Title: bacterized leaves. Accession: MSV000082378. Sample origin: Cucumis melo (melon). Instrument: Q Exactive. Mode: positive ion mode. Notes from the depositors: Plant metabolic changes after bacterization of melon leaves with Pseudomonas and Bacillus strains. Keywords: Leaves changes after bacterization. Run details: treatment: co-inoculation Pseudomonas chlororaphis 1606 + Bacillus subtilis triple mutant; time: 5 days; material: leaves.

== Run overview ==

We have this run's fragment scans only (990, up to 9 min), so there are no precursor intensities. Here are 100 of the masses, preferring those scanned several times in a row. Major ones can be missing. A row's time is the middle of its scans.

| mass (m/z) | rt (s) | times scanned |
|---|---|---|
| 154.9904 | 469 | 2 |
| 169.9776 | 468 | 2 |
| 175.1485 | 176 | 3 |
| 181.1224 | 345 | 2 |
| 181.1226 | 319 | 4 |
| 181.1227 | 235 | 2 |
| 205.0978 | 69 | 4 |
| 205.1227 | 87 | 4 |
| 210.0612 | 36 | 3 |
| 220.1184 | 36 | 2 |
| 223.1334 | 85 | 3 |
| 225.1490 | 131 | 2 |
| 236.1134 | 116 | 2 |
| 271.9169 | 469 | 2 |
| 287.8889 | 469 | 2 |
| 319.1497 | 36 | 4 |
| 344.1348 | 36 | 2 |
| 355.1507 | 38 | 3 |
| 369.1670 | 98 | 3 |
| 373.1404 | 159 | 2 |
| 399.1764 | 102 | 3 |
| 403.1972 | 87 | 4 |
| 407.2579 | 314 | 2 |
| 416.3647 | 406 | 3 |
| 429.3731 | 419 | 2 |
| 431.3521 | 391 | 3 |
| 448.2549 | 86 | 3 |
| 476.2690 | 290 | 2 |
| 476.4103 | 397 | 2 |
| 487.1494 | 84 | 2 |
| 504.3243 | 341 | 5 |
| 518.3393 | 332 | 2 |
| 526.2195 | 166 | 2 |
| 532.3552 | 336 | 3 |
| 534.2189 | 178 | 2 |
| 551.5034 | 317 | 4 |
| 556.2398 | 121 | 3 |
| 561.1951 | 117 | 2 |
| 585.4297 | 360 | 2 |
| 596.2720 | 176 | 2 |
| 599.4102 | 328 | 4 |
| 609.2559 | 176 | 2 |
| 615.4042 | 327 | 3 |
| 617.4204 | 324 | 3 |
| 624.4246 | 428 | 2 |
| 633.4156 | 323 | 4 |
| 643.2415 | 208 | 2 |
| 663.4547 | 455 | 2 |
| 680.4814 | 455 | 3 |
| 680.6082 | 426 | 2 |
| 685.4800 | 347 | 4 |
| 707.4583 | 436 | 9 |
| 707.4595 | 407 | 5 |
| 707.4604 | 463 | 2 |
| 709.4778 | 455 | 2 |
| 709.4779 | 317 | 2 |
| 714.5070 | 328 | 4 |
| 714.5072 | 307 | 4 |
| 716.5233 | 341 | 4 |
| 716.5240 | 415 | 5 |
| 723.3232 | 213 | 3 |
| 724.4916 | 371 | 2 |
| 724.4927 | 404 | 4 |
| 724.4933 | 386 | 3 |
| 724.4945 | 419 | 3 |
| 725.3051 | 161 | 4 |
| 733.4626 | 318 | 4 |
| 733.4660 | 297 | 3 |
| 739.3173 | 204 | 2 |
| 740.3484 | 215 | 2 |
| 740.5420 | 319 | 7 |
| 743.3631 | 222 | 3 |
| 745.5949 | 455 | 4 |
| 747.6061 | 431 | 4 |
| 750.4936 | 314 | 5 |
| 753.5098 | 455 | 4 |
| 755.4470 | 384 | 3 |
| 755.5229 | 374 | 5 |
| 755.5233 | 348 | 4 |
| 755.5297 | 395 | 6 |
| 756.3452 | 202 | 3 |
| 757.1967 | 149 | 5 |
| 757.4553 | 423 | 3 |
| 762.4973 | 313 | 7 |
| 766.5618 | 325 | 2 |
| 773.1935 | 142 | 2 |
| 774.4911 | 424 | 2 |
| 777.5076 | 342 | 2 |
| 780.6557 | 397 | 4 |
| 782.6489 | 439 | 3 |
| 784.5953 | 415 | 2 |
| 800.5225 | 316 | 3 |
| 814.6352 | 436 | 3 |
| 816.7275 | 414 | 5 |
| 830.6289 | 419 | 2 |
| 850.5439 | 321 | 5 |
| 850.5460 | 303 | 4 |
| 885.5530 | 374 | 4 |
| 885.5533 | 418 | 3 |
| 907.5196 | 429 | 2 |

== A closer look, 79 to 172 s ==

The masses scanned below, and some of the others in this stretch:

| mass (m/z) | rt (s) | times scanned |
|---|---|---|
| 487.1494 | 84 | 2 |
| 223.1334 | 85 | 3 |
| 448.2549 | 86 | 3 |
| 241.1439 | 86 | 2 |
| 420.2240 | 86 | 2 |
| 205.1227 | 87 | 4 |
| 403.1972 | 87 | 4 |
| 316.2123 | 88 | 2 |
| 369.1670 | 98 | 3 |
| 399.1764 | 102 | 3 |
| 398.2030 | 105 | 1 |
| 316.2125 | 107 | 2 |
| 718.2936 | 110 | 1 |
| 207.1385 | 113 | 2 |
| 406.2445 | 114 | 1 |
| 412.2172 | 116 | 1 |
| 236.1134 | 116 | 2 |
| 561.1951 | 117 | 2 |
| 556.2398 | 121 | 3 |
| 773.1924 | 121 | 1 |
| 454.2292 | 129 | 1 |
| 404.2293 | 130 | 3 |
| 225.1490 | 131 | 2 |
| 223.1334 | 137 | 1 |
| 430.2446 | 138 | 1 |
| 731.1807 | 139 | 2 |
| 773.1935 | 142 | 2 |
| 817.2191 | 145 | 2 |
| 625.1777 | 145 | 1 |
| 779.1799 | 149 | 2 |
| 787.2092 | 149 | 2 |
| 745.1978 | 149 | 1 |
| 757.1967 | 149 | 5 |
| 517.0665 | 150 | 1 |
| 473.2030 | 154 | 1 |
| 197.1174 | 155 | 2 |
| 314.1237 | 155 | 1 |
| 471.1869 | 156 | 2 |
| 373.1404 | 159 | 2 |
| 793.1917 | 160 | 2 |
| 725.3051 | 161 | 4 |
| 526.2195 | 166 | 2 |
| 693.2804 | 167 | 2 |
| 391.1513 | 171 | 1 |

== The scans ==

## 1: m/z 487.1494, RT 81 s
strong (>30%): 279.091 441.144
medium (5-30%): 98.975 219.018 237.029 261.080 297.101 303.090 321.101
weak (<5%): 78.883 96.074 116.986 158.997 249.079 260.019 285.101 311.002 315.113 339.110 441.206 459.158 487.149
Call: Mass differences fit CH2O2 to 441.144. Candidate ion formulas, none certain: C19H27N4O9S+, score 0.16.

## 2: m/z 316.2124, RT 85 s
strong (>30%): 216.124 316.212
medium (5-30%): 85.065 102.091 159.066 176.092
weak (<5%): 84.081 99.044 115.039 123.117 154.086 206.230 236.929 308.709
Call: Tentatively COC(=O)CCC(=O)OCCN1C(C)(C)CC(O)CC1(C)C (C16H29NO5, [M+H]+).
Structure candidates for C16H29NO5 [M+H]+, most likely first:
COC(=O)CCC(=O)OCCN1C(C)(C)CC(O)CC1(C)C (65%)
C=C(CC(=O)OC)OOCCN1C(C)(C)CC(O)CC1(C)C (6%)
COC(=O)CCC(=O)OCCN1C(C)(C)CCC(O)C1(C)C (3%)
not listed (26%)
Peak assignments:
85.065 C5H9O+
102.091 C5H12NO+
159.066 C7H11O4+
176.092 C7H14NO4+
216.124 C10H18NO4+
316.212 precursor

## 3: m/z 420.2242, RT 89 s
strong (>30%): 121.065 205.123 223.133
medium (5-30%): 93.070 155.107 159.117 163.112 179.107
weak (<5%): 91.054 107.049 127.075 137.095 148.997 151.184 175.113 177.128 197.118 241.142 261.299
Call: C19H34NO9+; most likely C19H30O9 as [M+NH4]+. No structure assigned. A better scan would help confirm this.
Peak assignments:
93.070 C7H9+
107.049 C7H7O+
121.065 C8H9O+
137.095 C9H13O+
155.107 C9H15O2+
159.117 C12H15+
163.112 C11H15O+
179.107 C11H15O2+
197.118 C11H17O3+
205.123 C13H17O2+
223.133 C13H19O3+
241.142 C13H21O4+

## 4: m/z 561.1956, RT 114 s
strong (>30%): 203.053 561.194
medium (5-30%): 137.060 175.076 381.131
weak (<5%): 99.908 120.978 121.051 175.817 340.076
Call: Likely Tanegoside (Not validated), COc1cc(C2OCC(C(OC3OC(CO)C(O)C(O)C3O)c3ccc(O)c(OC)c3)C2CO)ccc1O or a close isomer (C26H34O12, [M+Na]+). Class: Lignan glycosides.
Structure candidates for C26H34O12 [M+Na]+, most likely first:
Tanegoside (Not validated), COc1cc(C2OCC(C(OC3OC(CO)C(O)C(O)C3O)c3ccc(O)c(OC)c3)C2CO)ccc1O (18%)
not listed (82%)
Peak assignments:
137.060 C8H9O2+
175.076 C11H11O2+
203.053 C6H12NaO6+
381.131 C20H22NaO6+
561.194 precursor

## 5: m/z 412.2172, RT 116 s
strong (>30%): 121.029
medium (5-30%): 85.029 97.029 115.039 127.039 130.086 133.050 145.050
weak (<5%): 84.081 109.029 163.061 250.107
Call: [M+NH4]+ of C17H30O10; a weak lead is 3-Hexenylvicianoside, CCC=CCCOC1OC(COC2OCC(O)C(O)C2O)C(O)C(O)C1O or something close to it.
Peak assignments:
85.029 C4H5O2+
97.029 C5H5O2+
115.039 C5H7O3+
121.029 C7H5O2+
127.039 C6H7O3+
133.050 C5H9O4+
145.050 C6H9O4+

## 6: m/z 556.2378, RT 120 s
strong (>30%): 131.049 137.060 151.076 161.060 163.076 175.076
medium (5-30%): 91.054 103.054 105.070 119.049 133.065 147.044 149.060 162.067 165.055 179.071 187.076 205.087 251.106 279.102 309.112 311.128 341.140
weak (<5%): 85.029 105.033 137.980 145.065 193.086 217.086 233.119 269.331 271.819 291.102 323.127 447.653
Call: Elutes with scan 4, and the two masses fit one molecule, C26H34O12, as [M+Na]+ there and [M+NH4]+ here. Going by this scan only: [M+NH4]+ of C26H34O12; a weak lead is COc1cc(C(OC2OC(CO)C(O)C(O)C2O)C(CO)Oc2ccc(C=CCO)cc2OC)ccc1O or something close to it.
Peak assignments:
85.029 C4H5O2+
91.054 C7H7+
103.054 C8H7+
105.033 C7H5O+
105.070 C8H9+
119.049 C8H7O+
131.049 C9H7O+
133.065 C9H9O+
137.060 C8H9O2+
147.044 C9H7O2+
149.060 C9H9O2+
151.076 C9H11O2+
161.060 C10H9O2+
162.067 C10H10O2+•
163.076 C10H11O2+
165.055 C9H9O3+
175.076 C11H11O2+
179.071 C10H11O3+
187.076 C12H11O2+
193.086 C11H13O3+
205.087 C12H13O3+
217.086 C13H13O3+
251.106 C17H15O2+
279.102 C18H15O3+

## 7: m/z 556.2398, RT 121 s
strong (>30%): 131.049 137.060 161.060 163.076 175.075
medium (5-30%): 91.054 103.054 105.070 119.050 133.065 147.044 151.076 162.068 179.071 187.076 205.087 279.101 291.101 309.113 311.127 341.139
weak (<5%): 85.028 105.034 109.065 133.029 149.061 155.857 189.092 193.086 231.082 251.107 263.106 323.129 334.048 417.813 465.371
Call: Comes out with scan 4, and the two masses fit one molecule, C26H34O12, as [M+Na]+ there and [M+NH4]+ here. Going by this scan only: [M+NH4]+ of C26H34O12; a weak lead is COc1cc(C(OC2OC(CO)C(O)C(O)C2O)C(CO)Oc2ccc(C=CCO)cc2OC)ccc1O or something close to it.
Peak assignments:
91.054 C7H7+
103.054 C8H7+
105.034 C7H5O+
105.070 C8H9+
119.050 C8H7O+
131.049 C9H7O+
133.065 C9H9O+
137.060 C8H9O2+
147.044 C9H7O2+
151.076 C9H11O2+
161.060 C10H9O2+
163.076 C10H11O2+
175.075 C11H11O2+
179.071 C10H11O3+
187.076 C12H11O2+
193.086 C11H13O3+
205.087 C12H13O3+
279.101 C18H15O3+
291.101 C19H15O3+

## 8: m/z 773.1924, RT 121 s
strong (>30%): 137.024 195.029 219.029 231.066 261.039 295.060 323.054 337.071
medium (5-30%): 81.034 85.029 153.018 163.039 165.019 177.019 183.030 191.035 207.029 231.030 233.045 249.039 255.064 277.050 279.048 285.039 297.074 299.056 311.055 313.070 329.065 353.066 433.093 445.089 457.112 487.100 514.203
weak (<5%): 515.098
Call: C36H37O19+; most likely C36H36O19 as [M+H]+. No structure assigned.
Peak assignments:
81.034 C5H5O+
85.029 C4H5O2+
137.024 C7H5O3+
153.018 C7H5O4+
163.039 C9H7O3+
165.019 C8H5O4+
177.019 C9H5O4+
183.030 C8H7O5+
191.035 C10H7O4+
195.029 C9H7O5+
207.029 C10H7O5+
219.029 C11H7O5+
231.030 C12H7O5+
231.066 C13H11O4+
233.045 C12H9O5+
249.039 C12H9O6+
261.039 C13H9O6+
277.050 C17H9O4+
285.039 C15H9O6+
295.060 C17H11O5+
299.056 C16H11O6+
311.055 C17H11O6+
313.070 C17H13O6+
323.054 C18H11O6+
329.065 C17H13O7+
337.071 C19H13O6+
353.066 C19H13O7+
433.093 C24H17O8+
457.112 C23H21O10+
487.100 C27H19O9+
515.098 C28H19O10+

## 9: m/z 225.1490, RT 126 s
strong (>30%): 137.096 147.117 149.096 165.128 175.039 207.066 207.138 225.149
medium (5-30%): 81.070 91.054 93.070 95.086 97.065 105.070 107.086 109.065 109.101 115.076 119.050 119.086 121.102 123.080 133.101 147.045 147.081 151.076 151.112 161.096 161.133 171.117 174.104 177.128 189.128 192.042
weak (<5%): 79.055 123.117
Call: C13H21O3+; most likely C13H20O3 as [M+H]+. No structure assigned.
Peak assignments:
79.055 C6H7+
81.070 C6H9+
91.054 C7H7+
93.070 C7H9+
95.086 C7H11+
97.065 C6H9O+
105.070 C8H9+
107.086 C8H11+
109.065 C7H9O+
109.101 C8H13+
115.076 C6H11O2+
119.050 C8H7O+
119.086 C9H11+
121.102 C9H13+
123.080 C8H11O+
123.117 C9H15+
133.101 C10H13+ (C3H8O3 lost)
137.096 C9H13O+ (C4H8O2 lost)
147.081 C10H11O+
147.117 C11H15+ (C2H6O3 lost)
149.096 C10H13O+ (C3H8O2 lost)
151.076 C9H11O2+ (C4H10O lost)
151.112 C10H15O+ (C3H6O2 lost)
161.096 C11H13O+
161.133 C12H17+ (CH2O2 + H2O lost)
165.128 C11H17O+ (C2H4O2 lost)
171.117 C13H15+ (3 H2O lost)
174.104 C12H14O+•
177.128 C12H17O+ (CH4O2 lost)
189.128 C13H17O+ (2 H2O lost)
207.138 C13H19O2+ (H2O lost)
225.149 precursor

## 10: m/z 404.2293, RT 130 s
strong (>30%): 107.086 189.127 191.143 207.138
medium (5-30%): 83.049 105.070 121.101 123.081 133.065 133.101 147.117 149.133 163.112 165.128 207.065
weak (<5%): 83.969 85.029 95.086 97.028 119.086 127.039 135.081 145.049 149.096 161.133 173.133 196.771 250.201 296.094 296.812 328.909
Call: C19H34NO8+; most likely C19H30O8 as [M+NH4]+. No structure assigned.
Peak assignments:
83.049 C5H7O+
105.070 C8H9+
107.086 C8H11+
121.101 C9H13+
123.081 C8H11O+
133.065 C9H9O+
133.101 C10H13+
147.117 C11H15+
149.133 C11H17+
163.112 C11H15O+
165.128 C11H17O+
189.127 C13H17O+
191.143 C13H19O+
207.065 C11H11O4+
207.138 C13H19O2+

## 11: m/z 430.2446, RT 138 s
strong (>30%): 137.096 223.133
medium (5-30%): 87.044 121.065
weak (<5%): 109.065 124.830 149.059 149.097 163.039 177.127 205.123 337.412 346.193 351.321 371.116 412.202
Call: Best ion formula, uncertain: C21H36NO8+.
Peak assignments:
87.044 C4H7O2+
121.065 C8H9O+
137.096 C9H13O+
223.133 C13H19O3+

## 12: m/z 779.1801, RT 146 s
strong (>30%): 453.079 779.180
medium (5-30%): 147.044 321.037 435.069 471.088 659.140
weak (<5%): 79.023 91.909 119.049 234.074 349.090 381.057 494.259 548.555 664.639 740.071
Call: [M+Na]+ of C36H36O18: Isoorientin 2''-[p-coumaroyl-(->6)-glucoside], O=C(C=Cc1ccc(O)cc1)OCC1OC(OC2C(c3c(O)cc4oc(-c5ccc(O)c(O)c5)cc(=O)c4c3O)OC(CO)C(O)C2O)C(O)C(O)C1O, or an isomer much like it. Class: Flavonoids.
Structure candidates for C36H36O18 [M+Na]+, most likely first:
Isoorientin 2''-[p-coumaroyl-(->6)-glucoside], O=C(C=Cc1ccc(O)cc1)OCC1OC(OC2C(c3c(O)cc4oc(-c5ccc(O)c(O)c5)cc(=O)c4c3O)OC(CO)C(O)C2O)C(O)C(O)C1O (25%)
not listed (75%)
Peak assignments:
119.049 C8H7O+
147.044 C9H7O2+
321.037 C16H10NaO6+
349.090 C15H18NaO8+
435.069 C21H16NaO9+
453.079 C21H18NaO10+
779.180 precursor

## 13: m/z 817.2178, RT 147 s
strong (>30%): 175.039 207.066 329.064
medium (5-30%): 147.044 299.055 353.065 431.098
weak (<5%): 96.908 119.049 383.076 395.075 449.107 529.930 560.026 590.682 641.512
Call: [M+H]+ of C38H40O20; a weak lead is 7-O-(6-sinapoylglucosyl)isoorientin, COc1cc(C=CC(=O)OCC2OC(Oc3cc4oc(-c5ccc(O)c(O)c5)cc(=O)c4c(O)c3C3OC(CO)C(O)C(O)C3O)C(O)C(O)C2O)cc(OC)c1O or something close to it. Class: Flavonoids.
Structure candidates for C38H40O20 [M+H]+, most likely first:
7-O-(6-sinapoylglucosyl)isoorientin, COc1cc(C=CC(=O)OCC2OC(Oc3cc4oc(-c5ccc(O)c(O)c5)cc(=O)c4c(O)c3C3OC(CO)C(O)C(O)C3O)C(O)C(O)C2O)cc(OC)c1O (27%)
not listed (73%)
Peak assignments:
119.049 C8H7O+
147.044 C9H7O2+
175.039 C10H7O3+
207.066 C11H11O4+
299.055 C16H11O6+
329.064 C17H13O7+
353.065 C19H13O7+
383.076 C20H15O8+
395.075 C21H15O8+
431.098 C21H19O10+
449.107 C21H21O11+

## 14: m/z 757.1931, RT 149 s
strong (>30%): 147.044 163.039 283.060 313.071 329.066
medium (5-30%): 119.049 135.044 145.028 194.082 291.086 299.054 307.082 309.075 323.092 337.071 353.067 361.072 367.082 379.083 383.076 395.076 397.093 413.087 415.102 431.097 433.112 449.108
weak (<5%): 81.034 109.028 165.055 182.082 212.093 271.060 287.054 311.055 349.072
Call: Comes out with scan 12, and together they fit one molecule, C36H36O18, as [M+Na]+ there and [M+H]+ here. From this scan alone: Candidate ion formulas, none certain: C43H33O13+, score 0.35; C31H37N2O20+, score 0.25.

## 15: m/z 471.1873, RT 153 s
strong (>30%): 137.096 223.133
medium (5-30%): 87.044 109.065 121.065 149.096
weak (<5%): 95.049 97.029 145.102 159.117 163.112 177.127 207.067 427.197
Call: Best ion formula, uncertain: C22H31O11+.
Peak assignments:
87.044 C4H7O2+
97.029 C5H5O2+
109.065 C7H9O+
121.065 C8H9O+
137.096 C9H13O+
149.096 C10H13O+
159.117 C12H15+
177.127 C12H17O+
223.133 C13H19O3+
427.197 C21H31O9+ (CO2 lost)

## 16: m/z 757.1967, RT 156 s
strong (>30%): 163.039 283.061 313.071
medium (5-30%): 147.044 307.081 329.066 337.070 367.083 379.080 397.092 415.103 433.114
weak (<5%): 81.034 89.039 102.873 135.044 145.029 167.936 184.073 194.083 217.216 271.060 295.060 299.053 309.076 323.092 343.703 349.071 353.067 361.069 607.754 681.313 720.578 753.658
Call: Elutes with scan 12, and the two masses fit one molecule, C36H36O18, as [M+Na]+ there and [M+H]+ here. Going by this scan only: [M+H]+ of C36H36O18; a weak lead is O=C(C=Cc1ccc(O)c(O)c1)OCC1OC(OC2C(c3c(O)cc4oc(-c5ccc(O)cc5)cc(=O)c4c3O)OC(CO)C(O)C2O)C(O)C(O)C1O or something close to it. Class: Flavonoids.
Structure candidates for C36H36O18 [M+H]+, most likely first:
O=C(C=Cc1ccc(O)c(O)c1)OCC1OC(OC2C(c3c(O)cc4oc(-c5ccc(O)cc5)cc(=O)c4c3O)OC(CO)C(O)C2O)C(O)C(O)C1O (23%)
Isovitexin 7-O-(6'''-caffeoyl)-glucopyranoside, O=C(C=Cc1ccc(O)c(O)c1)OCC1OC(Oc2cc3oc(-c4ccc(O)cc4)cc(=O)c3c(O)c2C2OC(CO)C(O)C(O)C2O)C(O)C(O)C1O (8%)
not listed (69%)
Peak assignments:
147.044 C9H7O2+
163.039 C9H7O3+
283.061 C16H11O5+
307.081 C15H15O7+
313.071 C17H13O6+
329.066 C17H13O7+
337.070 C19H13O6+
367.083 C20H15O7+
379.080 C21H15O7+
397.092 C21H17O8+
415.103 C21H19O9+
433.114 C21H21O10+

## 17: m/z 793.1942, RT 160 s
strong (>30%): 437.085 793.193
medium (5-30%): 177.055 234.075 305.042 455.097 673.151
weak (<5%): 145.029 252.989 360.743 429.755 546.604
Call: C37H38NaO18+; most likely C37H38O18 as [M+Na]+. No structure assigned. A better scan would help confirm this.
Structure candidates for C37H38O18 [M+Na]+, most likely first:
2''-O-(6-feruloylglucosyl)isovitexin, COc1cc(C=CC(=O)OCC2OC(OC3C(c4c(O)cc5oc(-c6ccc(O)cc6)cc(=O)c5c4O)OC(CO)C(O)C3O)C(O)C(O)C2O)ccc1O (20%)
6'''-Feruloylsaponarin, COc1cc(C=CC(=O)OCC2OC(Oc3cc4oc(-c5ccc(O)cc5)cc(=O)c4c(O)c3C3OC(CO)C(O)C(O)C3O)C(O)C(O)C2O)ccc1O (8%)
not listed (72%)
Peak assignments:
145.029 C9H5O2+
177.055 C10H9O3+
305.042 C16H10NaO5+
673.151 C33H30NaO14+
793.193 precursor

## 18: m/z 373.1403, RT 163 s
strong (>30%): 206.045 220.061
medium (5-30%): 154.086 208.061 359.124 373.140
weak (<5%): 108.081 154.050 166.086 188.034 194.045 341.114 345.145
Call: Best ion formula, uncertain: C19H21N2O6+.
Peak assignments:
154.086 C8H12NO2+
206.045 C10H8NO4+
208.061 C10H10NO4+
220.061 C11H10NO4+
345.145 C18H21N2O5+ (CO lost)
359.124 C18H19N2O6+ (CH2 lost)
373.140 precursor

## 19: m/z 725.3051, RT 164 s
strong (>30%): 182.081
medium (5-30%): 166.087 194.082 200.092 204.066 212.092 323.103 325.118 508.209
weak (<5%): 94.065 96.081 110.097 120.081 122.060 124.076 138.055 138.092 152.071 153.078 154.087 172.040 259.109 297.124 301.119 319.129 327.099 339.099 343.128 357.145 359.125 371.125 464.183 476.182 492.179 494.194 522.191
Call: Unassigned.

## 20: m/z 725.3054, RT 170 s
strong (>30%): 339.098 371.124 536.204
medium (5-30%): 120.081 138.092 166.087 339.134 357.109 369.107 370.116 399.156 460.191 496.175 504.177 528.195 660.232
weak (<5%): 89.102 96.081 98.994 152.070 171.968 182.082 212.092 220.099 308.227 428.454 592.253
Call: Best ion formula, uncertain: C36H45N4O12+. This ion alone may not settle the call.
Peak assignments:
96.081 C6H10N+
120.081 C8H10N+
138.092 C8H12NO+
166.087 C9H12NO2+
182.082 C9H12NO3+
339.134 C19H19N2O4+
357.109 C18H17N2O6+
369.107 C19H17N2O6+
371.124 C19H19N2O6+
399.156 C21H23N2O6+
460.191 C19H30N3O10+
504.177 C27H26N3O7+
536.204 C28H30N3O8+

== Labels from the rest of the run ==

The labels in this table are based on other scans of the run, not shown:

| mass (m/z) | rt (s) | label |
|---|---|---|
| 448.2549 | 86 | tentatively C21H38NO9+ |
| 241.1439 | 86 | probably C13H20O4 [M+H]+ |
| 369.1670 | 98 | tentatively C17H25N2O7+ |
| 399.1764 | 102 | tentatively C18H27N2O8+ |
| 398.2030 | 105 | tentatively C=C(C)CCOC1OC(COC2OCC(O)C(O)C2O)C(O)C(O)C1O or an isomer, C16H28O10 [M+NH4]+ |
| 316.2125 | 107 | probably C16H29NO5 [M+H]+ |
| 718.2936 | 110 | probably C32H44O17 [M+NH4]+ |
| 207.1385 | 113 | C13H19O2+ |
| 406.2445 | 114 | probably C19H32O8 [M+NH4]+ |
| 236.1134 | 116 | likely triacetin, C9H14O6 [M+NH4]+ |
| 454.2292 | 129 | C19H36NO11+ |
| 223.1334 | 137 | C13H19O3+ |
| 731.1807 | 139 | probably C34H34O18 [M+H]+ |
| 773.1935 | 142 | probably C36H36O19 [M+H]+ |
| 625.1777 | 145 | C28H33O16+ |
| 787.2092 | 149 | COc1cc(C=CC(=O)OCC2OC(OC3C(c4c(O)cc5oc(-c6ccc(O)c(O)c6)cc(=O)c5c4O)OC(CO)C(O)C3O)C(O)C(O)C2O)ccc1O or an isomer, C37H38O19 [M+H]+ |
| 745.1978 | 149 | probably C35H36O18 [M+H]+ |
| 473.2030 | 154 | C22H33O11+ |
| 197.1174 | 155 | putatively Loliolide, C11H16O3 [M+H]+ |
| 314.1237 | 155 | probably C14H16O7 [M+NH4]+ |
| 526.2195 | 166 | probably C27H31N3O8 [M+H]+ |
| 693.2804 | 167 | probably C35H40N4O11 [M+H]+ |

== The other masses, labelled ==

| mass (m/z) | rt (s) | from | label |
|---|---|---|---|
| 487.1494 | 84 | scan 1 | unassigned |
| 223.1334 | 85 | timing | probably [M+H-H2O]+ of the molecule that gives 241.1439 (C13H20O4) |
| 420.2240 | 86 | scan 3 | probably C19H30O9 [M+NH4]+ |
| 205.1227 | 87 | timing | probably [M+H-2H2O]+ of the molecule that gives 241.1439 (C13H20O4) |
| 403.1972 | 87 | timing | probably [M+H]+ of the molecule that gives 420.2240 (C19H30O9) |
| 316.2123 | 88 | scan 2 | tentatively COC(=O)CCC(=O)OCCN1C(C)(C)CC(O)CC1(C)C, C16H29NO5 [M+H]+, usually a lab contaminant |
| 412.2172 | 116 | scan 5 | tentatively 3-Hexenylvicianoside or an isomer, C17H30O10 [M+NH4]+ |
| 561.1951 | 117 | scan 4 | likely Tanegoside (Not validated) or an isomer, C26H34O12 [M+Na]+ |
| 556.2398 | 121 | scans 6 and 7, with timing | tentatively COc1cc(C(OC2OC(CO)C(O)C(O)C2O)C(CO)Oc2ccc(C=CCO)cc2OC)ccc1O or an isomer, C26H34O12 [M+NH4]+, though it may just be [M+NH4]+ of the molecule that gives 561.1951 (likely Tanegoside (Not validated) or an isomer) |
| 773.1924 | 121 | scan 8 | probably C36H36O19 [M+H]+ |
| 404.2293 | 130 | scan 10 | probably C19H30O8 [M+NH4]+ |
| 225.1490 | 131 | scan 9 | probably C13H20O3 [M+H]+ |
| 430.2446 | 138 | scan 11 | tentatively C21H36NO8+ |
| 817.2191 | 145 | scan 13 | tentatively 7-O-(6-sinapoylglucosyl)isoorientin or an isomer, C38H40O20 [M+H]+ |
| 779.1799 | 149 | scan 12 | Isoorientin 2''-[p-coumaroyl-(->6)-glucoside] or an isomer, C36H36O18 [M+Na]+ |
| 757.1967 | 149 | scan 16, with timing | tentatively O=C(C=Cc1ccc(O)c(O)c1)OCC1OC(OC2C(c3c(O)cc4oc(-c5ccc(O)cc5)cc(=O)c4c3O)OC(CO)C(O)C2O)C(O)C(O)C1O or an isomer, C36H36O18 [M+H]+, though it may just be [M+H]+ of the molecule that gives 779.1799 (C36H36O18) |
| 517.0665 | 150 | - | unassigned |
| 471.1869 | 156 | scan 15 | tentatively C22H31O11+ |
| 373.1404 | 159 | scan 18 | tentatively C19H21N2O6+ |
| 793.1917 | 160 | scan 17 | probably C37H38O18 [M+Na]+ |
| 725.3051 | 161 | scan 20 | tentatively C36H45N4O12+ |
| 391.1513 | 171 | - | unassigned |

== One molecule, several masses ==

- At 86 s, 3 masses probably come from one molecule, C13H20O4: 241.1439 [M+H]+, 223.1334 [M+H-H2O]+ and 205.1227 [M+H-2H2O]+.
- At 86 s, 2 masses probably come from one molecule, C19H30O9: 420.2240 [M+NH4]+ and 403.1972 [M+H]+.